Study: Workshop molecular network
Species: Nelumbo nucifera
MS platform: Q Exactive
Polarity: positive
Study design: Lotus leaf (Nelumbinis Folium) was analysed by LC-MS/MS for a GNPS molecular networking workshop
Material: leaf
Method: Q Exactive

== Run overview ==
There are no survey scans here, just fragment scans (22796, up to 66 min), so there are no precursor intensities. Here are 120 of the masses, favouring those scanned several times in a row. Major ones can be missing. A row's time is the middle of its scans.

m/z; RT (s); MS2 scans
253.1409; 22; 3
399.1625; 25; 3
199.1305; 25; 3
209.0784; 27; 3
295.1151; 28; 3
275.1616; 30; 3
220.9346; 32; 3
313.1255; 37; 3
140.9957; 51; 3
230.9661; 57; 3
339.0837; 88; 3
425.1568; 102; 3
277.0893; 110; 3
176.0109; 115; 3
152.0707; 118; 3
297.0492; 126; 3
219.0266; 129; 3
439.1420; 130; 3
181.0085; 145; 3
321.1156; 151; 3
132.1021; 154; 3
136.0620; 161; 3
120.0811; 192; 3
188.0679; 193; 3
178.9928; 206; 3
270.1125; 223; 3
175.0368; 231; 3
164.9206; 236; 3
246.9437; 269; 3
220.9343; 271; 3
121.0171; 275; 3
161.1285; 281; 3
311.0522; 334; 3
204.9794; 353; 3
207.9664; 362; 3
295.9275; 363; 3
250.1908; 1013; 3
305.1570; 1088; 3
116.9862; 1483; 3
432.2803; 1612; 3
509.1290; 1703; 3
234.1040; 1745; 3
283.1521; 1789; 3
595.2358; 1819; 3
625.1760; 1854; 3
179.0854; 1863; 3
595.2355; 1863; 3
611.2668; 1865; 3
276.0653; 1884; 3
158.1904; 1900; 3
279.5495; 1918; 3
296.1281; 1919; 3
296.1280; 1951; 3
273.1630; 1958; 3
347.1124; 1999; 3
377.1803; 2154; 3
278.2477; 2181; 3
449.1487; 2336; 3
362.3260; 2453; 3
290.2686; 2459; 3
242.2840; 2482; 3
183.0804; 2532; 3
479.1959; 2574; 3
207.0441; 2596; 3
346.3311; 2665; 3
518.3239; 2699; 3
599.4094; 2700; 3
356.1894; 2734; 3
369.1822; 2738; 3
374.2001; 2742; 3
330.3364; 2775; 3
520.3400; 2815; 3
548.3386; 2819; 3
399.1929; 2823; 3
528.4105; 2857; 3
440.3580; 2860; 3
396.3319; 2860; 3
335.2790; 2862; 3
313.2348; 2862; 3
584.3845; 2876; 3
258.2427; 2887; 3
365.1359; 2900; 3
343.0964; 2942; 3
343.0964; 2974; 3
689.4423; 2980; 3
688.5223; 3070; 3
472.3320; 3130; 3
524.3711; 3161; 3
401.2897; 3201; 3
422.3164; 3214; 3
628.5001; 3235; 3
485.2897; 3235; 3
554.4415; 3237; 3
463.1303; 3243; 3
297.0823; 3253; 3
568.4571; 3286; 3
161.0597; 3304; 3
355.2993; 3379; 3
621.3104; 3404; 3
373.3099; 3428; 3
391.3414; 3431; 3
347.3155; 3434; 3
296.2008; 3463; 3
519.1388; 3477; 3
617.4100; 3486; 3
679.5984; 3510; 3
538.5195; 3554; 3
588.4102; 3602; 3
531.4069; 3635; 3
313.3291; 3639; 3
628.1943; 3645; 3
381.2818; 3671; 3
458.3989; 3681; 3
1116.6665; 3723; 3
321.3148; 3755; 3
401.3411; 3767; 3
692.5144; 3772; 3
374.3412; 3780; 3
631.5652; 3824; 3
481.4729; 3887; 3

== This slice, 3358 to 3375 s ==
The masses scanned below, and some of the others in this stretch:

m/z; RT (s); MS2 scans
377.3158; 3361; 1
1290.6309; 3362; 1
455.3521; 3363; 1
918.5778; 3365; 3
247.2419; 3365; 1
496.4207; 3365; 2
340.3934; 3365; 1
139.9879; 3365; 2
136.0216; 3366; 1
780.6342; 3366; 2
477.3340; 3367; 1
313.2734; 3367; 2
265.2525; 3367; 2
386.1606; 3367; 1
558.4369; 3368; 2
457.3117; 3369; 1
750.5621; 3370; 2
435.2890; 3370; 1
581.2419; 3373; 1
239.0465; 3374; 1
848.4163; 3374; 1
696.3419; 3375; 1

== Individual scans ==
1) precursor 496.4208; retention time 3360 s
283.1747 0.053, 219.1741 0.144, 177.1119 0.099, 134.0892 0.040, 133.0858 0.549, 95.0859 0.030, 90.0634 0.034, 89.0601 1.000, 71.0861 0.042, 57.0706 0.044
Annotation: C26H58NO7+; most likely C26H54O7 as [M+NH4]+. No structure assigned. A better scan would help confirm this. Confidence 0.85.
Possible structures for C26H54O7 [M+NH4]+ (probability):
- 3,6,9,12,15,18-Hexaoxadotriacontan-1-ol, CCCCCCCCCCCCCCOCCOCCOCCOCCOCCOCCO (0.28)
- CCCCCCCCCCCCC(C)OCCOCCOCCOCCOCCOCCO (in silico) (0.05)
- something else (0.67)
Assigned peaks:
- m/z 57.0706 C4H9+
- m/z 71.0861 C5H11+
- m/z 219.1741 C15H23O+
- m/z 283.1747 C12H27O7+

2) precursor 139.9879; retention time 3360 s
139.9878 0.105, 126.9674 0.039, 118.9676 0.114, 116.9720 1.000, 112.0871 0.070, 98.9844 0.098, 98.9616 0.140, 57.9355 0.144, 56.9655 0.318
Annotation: Reads as inorganic or metal-containing ion. A better scan would help confirm this. Confidence 0.78.

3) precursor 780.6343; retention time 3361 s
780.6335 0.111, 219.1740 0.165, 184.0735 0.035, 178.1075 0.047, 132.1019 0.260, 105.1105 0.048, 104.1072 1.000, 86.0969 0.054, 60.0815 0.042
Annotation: Ion formula probably C46H86NO8+.
Assigned peaks:
- m/z 60.0815 C3H10N+
- m/z 86.0969 C5H12N+
- m/z 104.1072 C5H14NO+
- m/z 132.1019 C6H14NO2+
- m/z 178.1075 C7H16NO4+
- m/z 219.1740 C15H23O+
- m/z 780.6335 C46H86NO8+ (precursor)

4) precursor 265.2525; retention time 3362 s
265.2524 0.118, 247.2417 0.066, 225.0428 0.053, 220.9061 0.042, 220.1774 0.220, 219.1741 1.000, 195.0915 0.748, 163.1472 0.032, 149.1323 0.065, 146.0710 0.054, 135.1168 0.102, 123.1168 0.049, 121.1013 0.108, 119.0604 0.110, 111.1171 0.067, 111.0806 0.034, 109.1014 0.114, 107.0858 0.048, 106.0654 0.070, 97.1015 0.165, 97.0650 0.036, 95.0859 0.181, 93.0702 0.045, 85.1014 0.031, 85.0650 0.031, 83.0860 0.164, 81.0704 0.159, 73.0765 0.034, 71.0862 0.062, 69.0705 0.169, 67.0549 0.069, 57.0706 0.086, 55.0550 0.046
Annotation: Composition C18H33O+; not identified further. Much of the strong signal is not assigned to this ion.

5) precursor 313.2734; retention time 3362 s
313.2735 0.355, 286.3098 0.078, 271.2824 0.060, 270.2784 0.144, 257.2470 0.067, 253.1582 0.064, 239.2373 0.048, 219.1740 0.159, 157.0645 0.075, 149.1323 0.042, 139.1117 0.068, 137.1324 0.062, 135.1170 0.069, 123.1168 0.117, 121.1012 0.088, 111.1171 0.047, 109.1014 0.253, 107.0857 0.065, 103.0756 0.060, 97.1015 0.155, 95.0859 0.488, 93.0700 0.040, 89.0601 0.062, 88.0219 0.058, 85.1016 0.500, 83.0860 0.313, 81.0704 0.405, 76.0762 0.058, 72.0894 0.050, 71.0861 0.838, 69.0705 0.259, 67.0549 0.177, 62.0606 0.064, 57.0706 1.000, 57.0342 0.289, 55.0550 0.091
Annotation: Likely the lipid MG 16:0 (C19H38O4, [M+H-H2O]+). Confidence 0.90.
Assigned peaks:
- m/z 55.0550 C4H7+
- m/z 57.0342 C3H5O+
- m/z 57.0706 C4H9+
- m/z 67.0549 C5H7+
- m/z 69.0705 C5H9+
- m/z 71.0861 C5H11+
- m/z 81.0704 C6H9+
- m/z 83.0860 C6H11+
- m/z 85.1016 C6H13+
- m/z 95.0859 C7H11+
- m/z 97.1015 C7H13+
- m/z 103.0756 C5H11O2+
- m/z 107.0857 C8H11+
- m/z 109.1014 C8H13+
- m/z 111.1171 C8H15+
- m/z 121.1012 C9H13+
- m/z 123.1168 C9H15+
- m/z 135.1170 C10H15+
- m/z 137.1324 C10H17+
- m/z 139.1117 C9H15O+
- m/z 149.1323 C11H17+
- m/z 239.2373 C16H31O+
- m/z 257.2470 C16H33O2+
- m/z 313.2735 C19H37O3+ (precursor)

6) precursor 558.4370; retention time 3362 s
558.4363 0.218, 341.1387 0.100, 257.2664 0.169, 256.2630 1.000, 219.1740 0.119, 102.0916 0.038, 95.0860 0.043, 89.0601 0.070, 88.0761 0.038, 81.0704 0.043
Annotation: Ranked ion formulas (unconfirmed): C31H60NO7+, score 0.59. Assuming C31H60NO7+: fragments: 256.2630 C16H34NO+, 219.1740 C15H23O+, 95.0860 C7H11+, 81.0704 C6H9+.

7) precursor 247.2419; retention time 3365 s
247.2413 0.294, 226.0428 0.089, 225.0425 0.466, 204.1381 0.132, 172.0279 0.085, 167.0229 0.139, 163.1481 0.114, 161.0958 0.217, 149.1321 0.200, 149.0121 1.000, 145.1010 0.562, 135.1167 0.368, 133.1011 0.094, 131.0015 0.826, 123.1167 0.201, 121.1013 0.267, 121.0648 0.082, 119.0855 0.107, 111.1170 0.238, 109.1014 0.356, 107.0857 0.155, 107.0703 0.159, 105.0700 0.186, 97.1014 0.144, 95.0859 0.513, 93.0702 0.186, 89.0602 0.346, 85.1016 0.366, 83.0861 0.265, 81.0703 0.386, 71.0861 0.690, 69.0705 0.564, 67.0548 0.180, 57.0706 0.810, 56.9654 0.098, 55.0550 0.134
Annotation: Ion formula probably C18H31+. Confidence 0.58.
Assigned peaks:
- m/z 55.0550 C4H7+
- m/z 57.0706 C4H9+
- m/z 67.0548 C5H7+
- m/z 69.0705 C5H9+
- m/z 71.0861 C5H11+
- m/z 81.0703 C6H9+
- m/z 83.0861 C6H11+
- m/z 85.1016 C6H13+
- m/z 93.0702 C7H9+
- m/z 95.0859 C7H11+
- m/z 97.1014 C7H13+
- m/z 105.0700 C8H9+
- m/z 107.0857 C8H11+
- m/z 109.1014 C8H13+
- m/z 111.1170 C8H15+
- m/z 119.0855 C9H11+
- m/z 121.1013 C9H13+
- m/z 123.1167 C9H15+
- m/z 133.1011 C10H13+
- m/z 135.1167 C10H15+
- m/z 149.1321 C11H17+
- m/z 163.1481 C12H19+
- m/z 247.2413 C18H31+ (precursor)

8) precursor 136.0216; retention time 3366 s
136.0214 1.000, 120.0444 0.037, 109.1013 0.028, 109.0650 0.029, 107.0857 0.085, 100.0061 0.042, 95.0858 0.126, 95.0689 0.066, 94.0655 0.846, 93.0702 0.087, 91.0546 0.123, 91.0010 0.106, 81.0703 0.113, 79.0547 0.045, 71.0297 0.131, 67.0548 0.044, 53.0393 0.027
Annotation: Ion formula probably C7H6NS+. The call may need more than this one scan. Much of the strong signal is not assigned to this ion.

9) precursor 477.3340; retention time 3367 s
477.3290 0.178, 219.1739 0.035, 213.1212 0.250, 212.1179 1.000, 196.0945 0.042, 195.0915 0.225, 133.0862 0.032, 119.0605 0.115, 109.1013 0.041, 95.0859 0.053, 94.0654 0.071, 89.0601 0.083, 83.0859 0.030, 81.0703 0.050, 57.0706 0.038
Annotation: Composition C30H46NaO3+; not identified further. This ion alone may not settle the call. Confidence 0.97.
Assigned peaks:
- m/z 81.0703 C6H9+
- m/z 95.0859 C7H11+
- m/z 109.1013 C8H13+
- m/z 212.1179 C13H17NaO+•
- m/z 477.3290 C30H46NaO3+ (precursor)

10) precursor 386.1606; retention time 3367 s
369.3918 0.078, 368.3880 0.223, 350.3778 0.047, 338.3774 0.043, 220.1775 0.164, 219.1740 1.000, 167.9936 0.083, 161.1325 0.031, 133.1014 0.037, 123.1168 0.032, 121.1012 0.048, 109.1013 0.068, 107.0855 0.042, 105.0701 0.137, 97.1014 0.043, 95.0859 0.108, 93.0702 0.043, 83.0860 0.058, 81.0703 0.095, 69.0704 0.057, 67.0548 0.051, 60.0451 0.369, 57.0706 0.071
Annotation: C22H28NOS2+; most likely C22H27NOS2 as [M+H]+. No structure assigned. Confidence 0.75. Likely class: Benzothiazoles.
Possible structures for C22H27NOS2 [M+H]+ (probability):
- CC(C)(C)c1cc(Cn2c(=S)sc3ccccc32)cc(C(C)(C)C)c1O (0.20)
- CC(C)(C)c1cc(CSc2nc3ccccc3s2)cc(C(C)(C)C)c1O (0.06)
- CCC(C)c1cc(Cn2c(=S)sc3ccccc32)cc(C(C)CC)c1O (0.05)
- something else (0.69)
Assigned peaks:
- m/z 57.0706 C4H9+
- m/z 60.0451 C2H6NO+
- m/z 67.0548 C5H7+
- m/z 69.0704 C5H9+
- m/z 81.0703 C6H9+
- m/z 83.0860 C6H11+
- m/z 93.0702 C7H9+
- m/z 95.0859 C7H11+
- m/z 97.1014 C7H13+
- m/z 105.0701 C8H9+
- m/z 107.0855 C8H11+
- m/z 109.1013 C8H13+
- m/z 121.1012 C9H13+
- m/z 167.9936 C7H6NS2+
- m/z 219.1740 C15H23O+

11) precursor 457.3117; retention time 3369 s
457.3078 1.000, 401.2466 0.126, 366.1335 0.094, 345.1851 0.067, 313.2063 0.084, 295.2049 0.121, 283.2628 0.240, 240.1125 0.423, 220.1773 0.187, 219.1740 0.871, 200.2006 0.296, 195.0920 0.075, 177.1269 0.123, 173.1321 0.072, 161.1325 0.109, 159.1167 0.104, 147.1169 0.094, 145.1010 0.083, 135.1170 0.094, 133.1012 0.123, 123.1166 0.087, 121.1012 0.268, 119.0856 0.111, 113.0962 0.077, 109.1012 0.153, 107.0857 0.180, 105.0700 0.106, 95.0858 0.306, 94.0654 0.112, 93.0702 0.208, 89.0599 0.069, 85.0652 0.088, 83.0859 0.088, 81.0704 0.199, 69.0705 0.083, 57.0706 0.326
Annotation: Fragments with one fitting formula: 161.1325 C12H17+, 159.1167 C12H15+, 147.1169 C11H15+, 145.1010 C11H13+, 135.1170 C10H15+, 133.1012 C10H13+, 123.1166 C9H15+, 121.1012 C9H13+, 119.0856 C9H11+, 113.0962 C7H13O+, 109.1012 C8H13+, 107.0857 C8H11+, 105.0700 C8H9+, 95.0858 C7H11+, 94.0654 C6H8N+, 93.0702 C7H9+, 89.0599 C4H9O2+, 85.0652 C5H9O+, 83.0859 C6H11+, 81.0704 C6H9+.

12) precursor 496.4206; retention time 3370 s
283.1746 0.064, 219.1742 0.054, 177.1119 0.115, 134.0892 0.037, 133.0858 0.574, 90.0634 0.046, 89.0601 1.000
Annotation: C26H58NO7+; most likely C26H54O7 as [M+NH4]+. No structure assigned. Confidence 0.90.
Assigned peaks:
- m/z 219.1742 C15H23O+
- m/z 283.1746 C12H27O7+

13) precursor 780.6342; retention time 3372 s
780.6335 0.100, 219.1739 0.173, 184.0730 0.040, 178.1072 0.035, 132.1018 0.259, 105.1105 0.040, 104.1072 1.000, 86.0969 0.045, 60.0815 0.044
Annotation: Ion formula probably C46H86NO8+.
Assigned peaks:
- m/z 60.0815 C3H10N+
- m/z 86.0969 C5H12N+
- m/z 104.1072 C5H14NO+
- m/z 132.1018 C6H14NO2+
- m/z 219.1739 C15H23O+
- m/z 780.6335 C46H86NO8+ (precursor)

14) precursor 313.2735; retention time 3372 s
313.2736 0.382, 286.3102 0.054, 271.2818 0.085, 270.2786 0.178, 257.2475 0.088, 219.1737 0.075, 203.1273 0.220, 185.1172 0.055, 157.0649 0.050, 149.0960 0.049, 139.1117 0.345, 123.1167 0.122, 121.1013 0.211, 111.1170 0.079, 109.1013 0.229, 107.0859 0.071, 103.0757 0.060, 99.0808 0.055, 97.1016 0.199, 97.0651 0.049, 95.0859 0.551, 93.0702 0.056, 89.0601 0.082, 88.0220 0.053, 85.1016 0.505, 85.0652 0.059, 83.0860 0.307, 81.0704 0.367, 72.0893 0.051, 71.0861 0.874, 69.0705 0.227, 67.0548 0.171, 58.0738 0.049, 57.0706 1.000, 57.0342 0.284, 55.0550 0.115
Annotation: Likely the lipid MG 16:0 (C19H38O4, [M+H-H2O]+). Confidence 0.89.
Assigned peaks:
- m/z 55.0550 C4H7+
- m/z 57.0342 C3H5O+
- m/z 57.0706 C4H9+
- m/z 67.0548 C5H7+
- m/z 69.0705 C5H9+
- m/z 71.0861 C5H11+
- m/z 81.0704 C6H9+
- m/z 83.0860 C6H11+
- m/z 85.0652 C5H9O+
- m/z 85.1016 C6H13+
- m/z 93.0702 C7H9+
- m/z 95.0859 C7H11+
- m/z 97.0651 C6H9O+
- m/z 97.1016 C7H13+
- m/z 99.0808 C6H11O+
- m/z 103.0757 C5H11O2+
- m/z 107.0859 C8H11+
- m/z 109.1013 C8H13+
- m/z 111.1170 C8H15+
- m/z 121.1013 C9H13+
- m/z 123.1167 C9H15+
- m/z 139.1117 C9H15O+
- m/z 149.0960 C10H13O+
- m/z 185.1172 C10H17O3+
- m/z 257.2475 C16H33O2+
- m/z 313.2736 C19H37O3+ (precursor)

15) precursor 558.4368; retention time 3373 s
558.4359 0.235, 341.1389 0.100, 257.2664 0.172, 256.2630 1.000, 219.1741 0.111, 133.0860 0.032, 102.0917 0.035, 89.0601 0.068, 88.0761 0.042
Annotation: Ranked ion formulas (unconfirmed): C31H60NO7+, score 0.57. Assuming C31H60NO7+: assigned product ions: 256.2630 C16H34NO+, 219.1741 C15H23O+, 88.0761 C4H10NO+.

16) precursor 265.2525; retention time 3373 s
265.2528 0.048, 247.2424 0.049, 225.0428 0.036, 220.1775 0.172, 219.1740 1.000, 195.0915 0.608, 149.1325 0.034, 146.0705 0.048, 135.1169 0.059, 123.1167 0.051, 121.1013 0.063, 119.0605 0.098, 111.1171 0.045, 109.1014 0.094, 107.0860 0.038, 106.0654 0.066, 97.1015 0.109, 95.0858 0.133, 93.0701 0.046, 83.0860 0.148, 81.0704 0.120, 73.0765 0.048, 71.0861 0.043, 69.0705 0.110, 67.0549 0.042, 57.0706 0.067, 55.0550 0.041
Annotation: Composition C18H33O+; not identified further. Much of the strong signal is not assigned to this ion.

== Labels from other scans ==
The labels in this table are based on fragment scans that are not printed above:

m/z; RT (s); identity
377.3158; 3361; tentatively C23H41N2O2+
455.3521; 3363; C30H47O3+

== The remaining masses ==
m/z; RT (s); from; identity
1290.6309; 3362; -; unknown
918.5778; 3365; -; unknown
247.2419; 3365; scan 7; tentatively C18H31+
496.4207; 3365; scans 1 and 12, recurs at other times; probably C26H54O7 [M+NH4]+ (perhaps background, or a peak's tail)
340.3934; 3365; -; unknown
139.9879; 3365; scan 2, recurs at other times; probably an inorganic or metal-containing ion (perhaps background, or a peak's tail)
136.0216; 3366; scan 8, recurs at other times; tentatively C7H6NS+ (the spectrum may be mixed) (perhaps background, or a peak's tail)
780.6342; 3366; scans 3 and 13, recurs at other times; tentatively C46H86NO8+ (perhaps background, or a peak's tail)
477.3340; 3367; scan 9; probably C30H46NaO3+
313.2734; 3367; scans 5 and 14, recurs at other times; likely MG 16:0, C19H38O4 [M+H-H2O]+ (perhaps background, or a peak's tail)
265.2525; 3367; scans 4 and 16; probably C18H33O+ (the spectrum may be mixed)
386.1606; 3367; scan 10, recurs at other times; probably C22H27NOS2 [M+H]+ (perhaps background, or a peak's tail)
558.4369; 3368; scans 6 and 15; unknown
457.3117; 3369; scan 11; unknown
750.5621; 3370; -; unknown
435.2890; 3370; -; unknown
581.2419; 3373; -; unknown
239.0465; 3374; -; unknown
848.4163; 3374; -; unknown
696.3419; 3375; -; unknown